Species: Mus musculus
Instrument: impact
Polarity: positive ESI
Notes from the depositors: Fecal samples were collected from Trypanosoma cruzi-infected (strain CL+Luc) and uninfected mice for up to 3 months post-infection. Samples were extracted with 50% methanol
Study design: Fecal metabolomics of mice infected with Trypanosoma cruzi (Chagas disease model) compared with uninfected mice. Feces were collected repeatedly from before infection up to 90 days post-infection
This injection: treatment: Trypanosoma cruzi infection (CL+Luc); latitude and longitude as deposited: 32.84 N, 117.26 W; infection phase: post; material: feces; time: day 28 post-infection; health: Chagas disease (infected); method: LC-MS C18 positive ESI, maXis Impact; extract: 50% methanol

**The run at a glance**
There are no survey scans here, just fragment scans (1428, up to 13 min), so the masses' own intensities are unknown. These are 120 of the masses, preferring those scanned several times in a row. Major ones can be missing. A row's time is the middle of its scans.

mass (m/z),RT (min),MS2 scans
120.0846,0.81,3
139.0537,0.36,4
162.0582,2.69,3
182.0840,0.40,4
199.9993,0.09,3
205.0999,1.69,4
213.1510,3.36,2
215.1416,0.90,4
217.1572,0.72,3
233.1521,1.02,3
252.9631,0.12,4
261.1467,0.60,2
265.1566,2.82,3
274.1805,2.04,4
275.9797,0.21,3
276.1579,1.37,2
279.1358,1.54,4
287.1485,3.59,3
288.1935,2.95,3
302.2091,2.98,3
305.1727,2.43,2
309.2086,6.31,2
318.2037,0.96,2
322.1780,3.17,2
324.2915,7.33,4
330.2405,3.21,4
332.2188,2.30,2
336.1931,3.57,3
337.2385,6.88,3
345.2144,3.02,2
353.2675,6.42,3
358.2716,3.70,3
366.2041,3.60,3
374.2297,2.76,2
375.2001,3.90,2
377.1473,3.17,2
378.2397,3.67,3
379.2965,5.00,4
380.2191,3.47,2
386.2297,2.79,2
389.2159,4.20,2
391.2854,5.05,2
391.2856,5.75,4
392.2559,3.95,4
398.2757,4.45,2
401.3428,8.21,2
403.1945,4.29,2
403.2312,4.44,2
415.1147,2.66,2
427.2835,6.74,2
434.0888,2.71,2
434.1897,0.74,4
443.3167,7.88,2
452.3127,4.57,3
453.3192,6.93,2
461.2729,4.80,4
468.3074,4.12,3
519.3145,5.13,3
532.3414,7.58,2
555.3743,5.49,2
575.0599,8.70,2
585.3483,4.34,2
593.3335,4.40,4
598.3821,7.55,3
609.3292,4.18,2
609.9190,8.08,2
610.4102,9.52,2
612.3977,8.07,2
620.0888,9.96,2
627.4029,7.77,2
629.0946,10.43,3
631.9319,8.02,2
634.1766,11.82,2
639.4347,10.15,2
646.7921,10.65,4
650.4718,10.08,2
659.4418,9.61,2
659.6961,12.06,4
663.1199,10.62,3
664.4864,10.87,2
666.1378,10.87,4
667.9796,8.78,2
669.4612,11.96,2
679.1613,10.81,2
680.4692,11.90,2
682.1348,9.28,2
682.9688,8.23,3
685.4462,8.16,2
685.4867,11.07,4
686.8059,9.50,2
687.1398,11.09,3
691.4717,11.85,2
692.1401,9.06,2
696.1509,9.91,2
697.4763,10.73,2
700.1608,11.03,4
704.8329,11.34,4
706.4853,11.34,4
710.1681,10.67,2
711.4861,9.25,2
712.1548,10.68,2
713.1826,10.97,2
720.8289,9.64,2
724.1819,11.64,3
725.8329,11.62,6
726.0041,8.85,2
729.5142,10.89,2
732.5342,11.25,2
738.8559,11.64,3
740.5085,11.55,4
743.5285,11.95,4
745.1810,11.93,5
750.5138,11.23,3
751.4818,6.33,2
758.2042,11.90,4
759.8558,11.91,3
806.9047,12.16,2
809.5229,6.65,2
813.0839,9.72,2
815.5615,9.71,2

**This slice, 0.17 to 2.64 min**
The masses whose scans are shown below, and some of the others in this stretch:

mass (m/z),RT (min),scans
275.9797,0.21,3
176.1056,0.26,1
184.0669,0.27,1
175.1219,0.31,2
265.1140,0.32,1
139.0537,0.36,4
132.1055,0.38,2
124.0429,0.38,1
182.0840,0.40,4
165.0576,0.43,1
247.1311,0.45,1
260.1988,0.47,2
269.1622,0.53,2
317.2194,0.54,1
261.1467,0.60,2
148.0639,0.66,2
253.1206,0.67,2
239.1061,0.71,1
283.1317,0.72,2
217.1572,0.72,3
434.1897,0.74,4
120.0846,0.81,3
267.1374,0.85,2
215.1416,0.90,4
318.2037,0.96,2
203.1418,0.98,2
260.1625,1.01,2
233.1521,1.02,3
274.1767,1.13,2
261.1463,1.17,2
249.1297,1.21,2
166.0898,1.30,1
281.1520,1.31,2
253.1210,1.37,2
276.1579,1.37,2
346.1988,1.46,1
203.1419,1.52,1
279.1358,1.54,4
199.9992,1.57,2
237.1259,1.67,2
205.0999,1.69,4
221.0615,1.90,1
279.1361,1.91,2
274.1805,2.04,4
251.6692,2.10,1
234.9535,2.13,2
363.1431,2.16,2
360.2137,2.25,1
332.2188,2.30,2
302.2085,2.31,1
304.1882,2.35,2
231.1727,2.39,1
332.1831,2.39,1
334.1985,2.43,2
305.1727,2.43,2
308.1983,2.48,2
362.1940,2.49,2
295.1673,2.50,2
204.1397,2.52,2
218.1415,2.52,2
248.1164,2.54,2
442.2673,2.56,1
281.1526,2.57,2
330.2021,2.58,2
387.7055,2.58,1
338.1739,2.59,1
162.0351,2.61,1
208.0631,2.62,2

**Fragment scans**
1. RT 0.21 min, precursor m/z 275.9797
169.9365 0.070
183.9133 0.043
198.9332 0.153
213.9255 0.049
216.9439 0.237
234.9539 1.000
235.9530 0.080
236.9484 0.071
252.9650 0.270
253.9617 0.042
Reads as inorganic or metal-containing ion. Estimated probability 0.80.

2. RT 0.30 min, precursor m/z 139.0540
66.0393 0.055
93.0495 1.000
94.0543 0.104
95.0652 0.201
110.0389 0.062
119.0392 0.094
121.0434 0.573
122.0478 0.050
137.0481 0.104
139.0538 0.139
Losses from the precursor: H2O to 121.0434, CO2 to 95.0652, CH2O2 to 93.0495. Tentative formulas, best first: C3H11N2O2S+ 0.67. Top candidate: [M+H]+ of C3H10N2O2S. Assuming C3H11N2O2S+: fragments: 121.0434 C3H9N2OS+, 93.0495 C2H9N2S+. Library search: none.

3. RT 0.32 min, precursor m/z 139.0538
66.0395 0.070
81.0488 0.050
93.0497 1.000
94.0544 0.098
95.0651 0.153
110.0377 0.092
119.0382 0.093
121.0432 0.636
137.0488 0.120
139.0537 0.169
Losses from the precursor: H2O to 121.0432, CO2 to 95.0651, CH2O2 to 93.0497. Tentative formulas, best first: C3H11N2O2S+ 0.64. Top candidate: [M+H]+ of C3H10N2O2S. Assuming C3H11N2O2S+: assigned product ions: 121.0432 C3H9N2OS+, 93.0497 C2H9N2S+. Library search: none.

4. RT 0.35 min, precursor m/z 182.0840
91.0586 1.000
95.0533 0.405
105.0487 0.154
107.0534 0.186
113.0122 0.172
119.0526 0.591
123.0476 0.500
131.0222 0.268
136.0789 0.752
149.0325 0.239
Losses from the precursor: CH2O2 to 136.0789, C2H5NO2 to 107.0534. No formula scored well. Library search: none.

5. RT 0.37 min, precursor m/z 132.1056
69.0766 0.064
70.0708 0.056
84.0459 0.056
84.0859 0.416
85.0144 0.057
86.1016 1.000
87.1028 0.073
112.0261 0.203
Losses from the precursor: CH2O2 to 86.1016. No formula scored well. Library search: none.

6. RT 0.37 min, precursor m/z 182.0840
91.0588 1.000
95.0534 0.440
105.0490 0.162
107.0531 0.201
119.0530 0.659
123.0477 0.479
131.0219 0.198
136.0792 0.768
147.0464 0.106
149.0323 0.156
Losses from the precursor: CH2O2 to 136.0792, C2H5NO2 to 107.0531. Tentative formulas, best first: C6H16NO3S+ 0.54. Top candidate: [M+H]+ of C6H15NO3S. Assuming C6H16NO3S+: assigned product ions: 136.0792 C5H14NOS+, 123.0477 C4H11O2S+, 119.0530 C5H11OS+, 107.0531 C4H11OS+, 91.0588 C4H11S+. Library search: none.

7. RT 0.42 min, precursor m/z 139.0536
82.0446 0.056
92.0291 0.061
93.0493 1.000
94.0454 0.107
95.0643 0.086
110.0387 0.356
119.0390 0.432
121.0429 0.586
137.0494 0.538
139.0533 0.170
Losses from the precursor: H2O to 121.0429, CH2O2 to 93.0493. No formula scored well. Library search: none.

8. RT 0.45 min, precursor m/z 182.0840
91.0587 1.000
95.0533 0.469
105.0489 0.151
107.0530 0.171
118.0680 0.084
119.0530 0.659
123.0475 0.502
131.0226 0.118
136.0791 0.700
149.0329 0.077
Losses from the precursor: CH2O2 to 136.0791, C2H5NO2 to 107.0530. Tentative formulas, best first: C6H16NO3S+ 0.53. Top candidate: [M+H]+ of C6H15NO3S. Assuming C6H16NO3S+: peaks explained: 136.0791 C5H14NOS+, 123.0475 C4H11O2S+, 119.0530 C5H11OS+, 107.0530 C4H11OS+, 91.0587 C4H11S+. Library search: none.

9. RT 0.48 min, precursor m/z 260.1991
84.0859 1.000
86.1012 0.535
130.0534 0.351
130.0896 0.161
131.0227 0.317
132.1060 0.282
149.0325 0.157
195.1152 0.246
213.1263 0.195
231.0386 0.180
Tentative composition C12H26N3O3+. Some main peaks are unassigned, so the spectrum may be mixed.

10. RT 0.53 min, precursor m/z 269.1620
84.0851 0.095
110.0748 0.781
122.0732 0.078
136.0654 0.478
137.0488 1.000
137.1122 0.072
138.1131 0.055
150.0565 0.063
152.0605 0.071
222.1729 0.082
Tentatively Histidinyl-Leucine, CC(C)CC(NC(=O)C(N)Cc1c[nH]cn1)C(=O)O or a related isomer (C12H20N4O3, [M+H]+). Estimated probability 0.56.
Ranked candidates for C12H20N4O3 [M+H]+:
- Histidinyl-Leucine, CC(C)CC(NC(=O)C(N)Cc1c[nH]cn1)C(=O)O (0.17)
- Histidinyl-Isoleucine, CCC(C)C(NC(=O)C(N)Cc1c[nH]cn1)C(=O)O (0.04)
- something else (0.79)
Annotated peaks:
- 122.0732 C6H8N3+
- 136.0654 C7H8N2O+•
- 137.0488 C7H7NO2+•
- 150.0565 C8H8NO2+

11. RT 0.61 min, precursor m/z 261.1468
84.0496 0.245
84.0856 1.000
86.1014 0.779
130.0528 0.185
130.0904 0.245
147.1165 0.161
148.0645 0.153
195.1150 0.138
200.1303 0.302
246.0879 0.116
Tentative composition C11H21N2O5+. This scan alone may not settle the call. Some main peaks are unassigned, so the spectrum may be mixed.

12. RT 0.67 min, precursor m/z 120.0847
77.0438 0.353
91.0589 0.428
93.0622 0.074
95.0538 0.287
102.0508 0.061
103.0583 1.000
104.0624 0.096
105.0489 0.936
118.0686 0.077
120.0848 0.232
Tentative composition C5H14NS+. The call may need more than this one scan. Estimated probability 0.80.
Annotated peaks:
- 77.0438 C3H9S+
- 91.0589 C4H11S+
- 103.0583 C5H11S+
- 120.0848 C5H14NS+ (precursor)

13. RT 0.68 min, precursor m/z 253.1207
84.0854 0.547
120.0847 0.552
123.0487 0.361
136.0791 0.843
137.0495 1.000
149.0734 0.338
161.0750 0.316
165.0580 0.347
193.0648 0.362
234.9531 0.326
No formula scored well. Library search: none.

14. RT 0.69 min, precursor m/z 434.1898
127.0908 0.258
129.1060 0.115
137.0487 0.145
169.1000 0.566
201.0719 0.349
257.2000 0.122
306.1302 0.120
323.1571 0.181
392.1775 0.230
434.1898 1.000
C17H32N5O4S2+; most likely C17H31N5O4S2 as [M+H]+. No structure assigned. This scan alone may not settle the call. Estimated probability 0.80.
Annotated peaks:
- 137.0487 C7H7NO2+•
- 169.1000 C8H13N2O2+
- 257.2000 C12H25N4O2+
- 306.1302 C15H20N3O2S+
- 323.1571 C15H23N4O2S+
- 434.1898 C17H32N5O4S2+ (precursor)

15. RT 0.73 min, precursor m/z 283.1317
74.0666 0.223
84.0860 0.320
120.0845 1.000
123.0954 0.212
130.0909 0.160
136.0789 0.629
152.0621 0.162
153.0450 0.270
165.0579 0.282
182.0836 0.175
Tentative composition C13H19N2O5+. This scan alone may not settle the call. Some main peaks are unassigned, so the spectrum may be mixed.

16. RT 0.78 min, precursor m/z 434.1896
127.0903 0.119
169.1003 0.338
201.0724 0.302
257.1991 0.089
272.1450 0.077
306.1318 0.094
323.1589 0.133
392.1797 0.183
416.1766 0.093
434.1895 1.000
C17H32N5O4S2+; most likely C17H31N5O4S2 as [M+H]+. No structure assigned. Estimated probability 0.83. Likely class: Carboxylic acids and derivatives.
Annotated peaks:
- 257.1991 C12H25N4O2+
- 272.1450 C12H22N3O2S+
- 392.1797 C15H30N5O3S2+
- 434.1895 C17H32N5O4S2+ (precursor)

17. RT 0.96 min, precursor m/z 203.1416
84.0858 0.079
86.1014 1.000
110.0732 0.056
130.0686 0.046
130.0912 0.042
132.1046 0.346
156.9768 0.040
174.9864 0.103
Tentative composition C9H19N2O3+. Some main peaks are unassigned, so the spectrum may be mixed.

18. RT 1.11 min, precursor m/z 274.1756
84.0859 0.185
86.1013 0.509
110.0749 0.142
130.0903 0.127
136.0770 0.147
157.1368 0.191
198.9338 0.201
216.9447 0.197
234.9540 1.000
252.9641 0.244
No formula scored well. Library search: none.

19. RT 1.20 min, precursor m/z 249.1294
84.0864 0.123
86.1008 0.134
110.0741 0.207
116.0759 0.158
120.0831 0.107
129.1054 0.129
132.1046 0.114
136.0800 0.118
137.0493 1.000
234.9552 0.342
No formula scored well. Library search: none.

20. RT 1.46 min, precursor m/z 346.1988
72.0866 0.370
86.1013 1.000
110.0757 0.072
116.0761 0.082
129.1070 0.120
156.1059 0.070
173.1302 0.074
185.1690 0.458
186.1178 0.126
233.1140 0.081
Ion formula C15H28N3O6+; adduct and structure open. This scan alone may not settle the call. Some main peaks are unassigned, so the spectrum may be mixed.

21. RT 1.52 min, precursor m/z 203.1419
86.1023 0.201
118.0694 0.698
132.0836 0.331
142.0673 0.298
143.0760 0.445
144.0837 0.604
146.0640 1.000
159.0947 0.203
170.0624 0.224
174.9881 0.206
No formula scored well. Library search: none.

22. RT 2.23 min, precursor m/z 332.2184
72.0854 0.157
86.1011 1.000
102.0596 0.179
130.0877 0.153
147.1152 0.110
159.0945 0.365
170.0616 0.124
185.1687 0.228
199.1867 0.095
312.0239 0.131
Ion formula C15H30N3O5+; adduct and structure open. This scan alone may not settle the call. Some main peaks are unassigned, so the spectrum may be mixed.

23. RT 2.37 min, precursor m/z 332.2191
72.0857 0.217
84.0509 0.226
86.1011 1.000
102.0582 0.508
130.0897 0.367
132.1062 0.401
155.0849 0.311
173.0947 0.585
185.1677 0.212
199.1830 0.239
Ion formula C15H30N3O5+; adduct and structure open. This scan alone may not settle the call. Some main peaks are unassigned, so the spectrum may be mixed.

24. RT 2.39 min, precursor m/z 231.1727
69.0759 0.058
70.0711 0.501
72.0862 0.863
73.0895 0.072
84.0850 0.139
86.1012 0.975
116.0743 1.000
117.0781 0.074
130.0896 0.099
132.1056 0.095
Tentative composition C11H23N2O3+. This scan alone may not settle the call. Some main peaks are unassigned, so the spectrum may be mixed.

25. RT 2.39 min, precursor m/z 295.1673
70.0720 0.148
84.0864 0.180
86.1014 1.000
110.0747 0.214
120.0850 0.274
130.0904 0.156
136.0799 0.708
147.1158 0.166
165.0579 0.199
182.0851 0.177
Tentative composition C15H23N2O4+. This scan alone may not settle the call. Some main peaks are unassigned, so the spectrum may be mixed.

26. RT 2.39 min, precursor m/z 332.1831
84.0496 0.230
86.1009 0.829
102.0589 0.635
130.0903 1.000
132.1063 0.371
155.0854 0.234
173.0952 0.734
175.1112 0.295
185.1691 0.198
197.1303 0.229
C14H26N3O6+; most likely C14H25N3O6 as [M+H]+. No structure assigned. Some main peaks are unassigned, so the spectrum may be mixed.

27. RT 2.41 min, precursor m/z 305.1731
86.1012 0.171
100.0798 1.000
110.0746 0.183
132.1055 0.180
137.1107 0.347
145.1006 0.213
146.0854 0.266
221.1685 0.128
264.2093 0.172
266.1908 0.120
Tentative composition C13H25N2O6+. This scan alone may not settle the call. Some main peaks are unassigned, so the spectrum may be mixed.

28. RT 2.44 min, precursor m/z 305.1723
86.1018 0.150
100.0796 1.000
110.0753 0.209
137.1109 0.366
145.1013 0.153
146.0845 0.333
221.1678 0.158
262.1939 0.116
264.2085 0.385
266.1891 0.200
Tentative composition C13H25N2O6+. This scan alone may not settle the call. Some main peaks are unassigned, so the spectrum may be mixed.

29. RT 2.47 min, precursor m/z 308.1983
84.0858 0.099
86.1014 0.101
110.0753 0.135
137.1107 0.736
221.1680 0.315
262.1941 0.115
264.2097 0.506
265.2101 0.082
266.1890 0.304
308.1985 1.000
C16H26N3O3+; most likely C16H25N3O3 as [M+H]+. No structure assigned. This scan alone may not settle the call. Estimated probability 0.81.
Annotated peaks:
- 221.1680 C13H21N2O+
- 262.1941 C15H24N3O+
- 264.2097 C15H26N3O+
- 266.1890 C14H24N3O2+
- 308.1985 C16H26N3O3+ (precursor)

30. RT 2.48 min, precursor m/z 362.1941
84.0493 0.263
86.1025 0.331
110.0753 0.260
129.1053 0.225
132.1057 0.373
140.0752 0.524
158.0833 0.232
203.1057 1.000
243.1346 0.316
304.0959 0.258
C15H28N3O7+; most likely C15H27N3O7 as [M+H]+. No structure assigned.

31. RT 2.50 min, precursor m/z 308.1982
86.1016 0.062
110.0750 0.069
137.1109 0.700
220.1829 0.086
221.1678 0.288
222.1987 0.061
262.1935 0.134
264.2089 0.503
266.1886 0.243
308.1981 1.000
C16H26N3O3+; most likely C16H25N3O3 as [M+H]+. No structure assigned. This scan alone may not settle the call. Estimated probability 0.79.
Annotated peaks:
- 220.1829 C13H22N3+
- 221.1678 C13H21N2O+
- 222.1987 C13H24N3+
- 262.1935 C15H24N3O+
- 264.2089 C15H26N3O+
- 266.1886 C14H24N3O2+
- 308.1981 C16H26N3O3+ (precursor)

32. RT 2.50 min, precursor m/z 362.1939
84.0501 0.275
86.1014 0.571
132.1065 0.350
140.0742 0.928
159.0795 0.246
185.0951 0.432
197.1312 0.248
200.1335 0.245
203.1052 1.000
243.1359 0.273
C15H28N3O7+; most likely C15H27N3O7 as [M+H]+. No structure assigned.

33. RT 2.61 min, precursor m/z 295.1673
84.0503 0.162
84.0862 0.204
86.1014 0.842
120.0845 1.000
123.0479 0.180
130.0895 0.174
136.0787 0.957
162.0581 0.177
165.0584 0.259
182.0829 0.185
Ion formula C15H23N2O4+; adduct and structure open. This scan alone may not settle the call. Some main peaks are unassigned, so the spectrum may be mixed.

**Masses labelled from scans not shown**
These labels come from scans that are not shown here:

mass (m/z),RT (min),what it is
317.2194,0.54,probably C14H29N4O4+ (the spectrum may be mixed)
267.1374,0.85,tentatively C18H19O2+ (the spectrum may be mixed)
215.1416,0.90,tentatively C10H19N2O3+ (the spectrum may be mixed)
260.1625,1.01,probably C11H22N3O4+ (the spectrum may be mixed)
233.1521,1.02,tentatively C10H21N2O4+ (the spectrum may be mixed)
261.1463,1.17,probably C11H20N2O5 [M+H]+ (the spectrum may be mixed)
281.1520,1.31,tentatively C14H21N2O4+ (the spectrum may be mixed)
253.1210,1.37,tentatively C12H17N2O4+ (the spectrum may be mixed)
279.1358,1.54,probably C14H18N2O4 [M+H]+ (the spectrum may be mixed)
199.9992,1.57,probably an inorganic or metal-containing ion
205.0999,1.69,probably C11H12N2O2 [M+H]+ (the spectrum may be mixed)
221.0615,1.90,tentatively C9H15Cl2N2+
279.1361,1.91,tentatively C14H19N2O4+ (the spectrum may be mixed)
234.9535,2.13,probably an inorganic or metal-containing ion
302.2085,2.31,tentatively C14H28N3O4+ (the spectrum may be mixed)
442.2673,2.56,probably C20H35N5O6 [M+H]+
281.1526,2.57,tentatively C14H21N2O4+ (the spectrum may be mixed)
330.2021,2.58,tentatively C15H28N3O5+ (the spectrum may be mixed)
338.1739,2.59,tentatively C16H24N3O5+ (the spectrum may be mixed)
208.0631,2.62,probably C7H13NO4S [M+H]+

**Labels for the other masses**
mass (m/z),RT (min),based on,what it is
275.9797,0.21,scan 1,probably an inorganic or metal-containing ion
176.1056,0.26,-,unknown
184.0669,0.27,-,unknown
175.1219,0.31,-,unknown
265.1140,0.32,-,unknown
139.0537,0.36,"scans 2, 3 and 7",unknown
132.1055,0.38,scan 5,unknown
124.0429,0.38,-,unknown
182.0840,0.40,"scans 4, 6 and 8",unknown
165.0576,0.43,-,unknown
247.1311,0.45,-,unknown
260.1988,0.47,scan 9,tentatively C12H26N3O3+ (the spectrum may be mixed)
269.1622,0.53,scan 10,"tentatively Histidinyl-Leucine or an isomer, C12H20N4O3 [M+H]+"
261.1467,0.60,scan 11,tentatively C11H21N2O5+ (the spectrum may be mixed)
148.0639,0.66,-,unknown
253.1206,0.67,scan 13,unknown
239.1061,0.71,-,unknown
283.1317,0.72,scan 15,tentatively C13H19N2O5+ (the spectrum may be mixed)
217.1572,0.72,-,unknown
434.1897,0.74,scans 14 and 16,probably C17H31N5O4S2 [M+H]+
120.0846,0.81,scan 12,tentatively C5H14NS+
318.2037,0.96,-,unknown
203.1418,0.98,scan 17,tentatively C9H19N2O3+ (the spectrum may be mixed)
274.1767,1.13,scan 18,unknown
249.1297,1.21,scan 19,unknown
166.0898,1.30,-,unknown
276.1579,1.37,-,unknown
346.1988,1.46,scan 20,probably C15H28N3O6+ (the spectrum may be mixed)
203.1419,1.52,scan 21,unknown
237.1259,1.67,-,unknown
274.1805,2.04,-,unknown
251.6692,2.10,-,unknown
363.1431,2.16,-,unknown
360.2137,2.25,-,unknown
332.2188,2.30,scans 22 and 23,probably C15H30N3O5+ (the spectrum may be mixed)
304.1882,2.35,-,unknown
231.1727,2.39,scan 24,tentatively C11H23N2O3+ (the spectrum may be mixed)
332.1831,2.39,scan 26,probably C14H25N3O6 [M+H]+ (the spectrum may be mixed)
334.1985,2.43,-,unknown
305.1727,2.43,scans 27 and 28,tentatively C13H25N2O6+ (the spectrum may be mixed)
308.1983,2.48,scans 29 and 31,probably C16H25N3O3 [M+H]+
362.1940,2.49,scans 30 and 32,probably C15H27N3O7 [M+H]+
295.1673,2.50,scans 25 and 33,tentatively C15H23N2O4+ (the spectrum may be mixed)
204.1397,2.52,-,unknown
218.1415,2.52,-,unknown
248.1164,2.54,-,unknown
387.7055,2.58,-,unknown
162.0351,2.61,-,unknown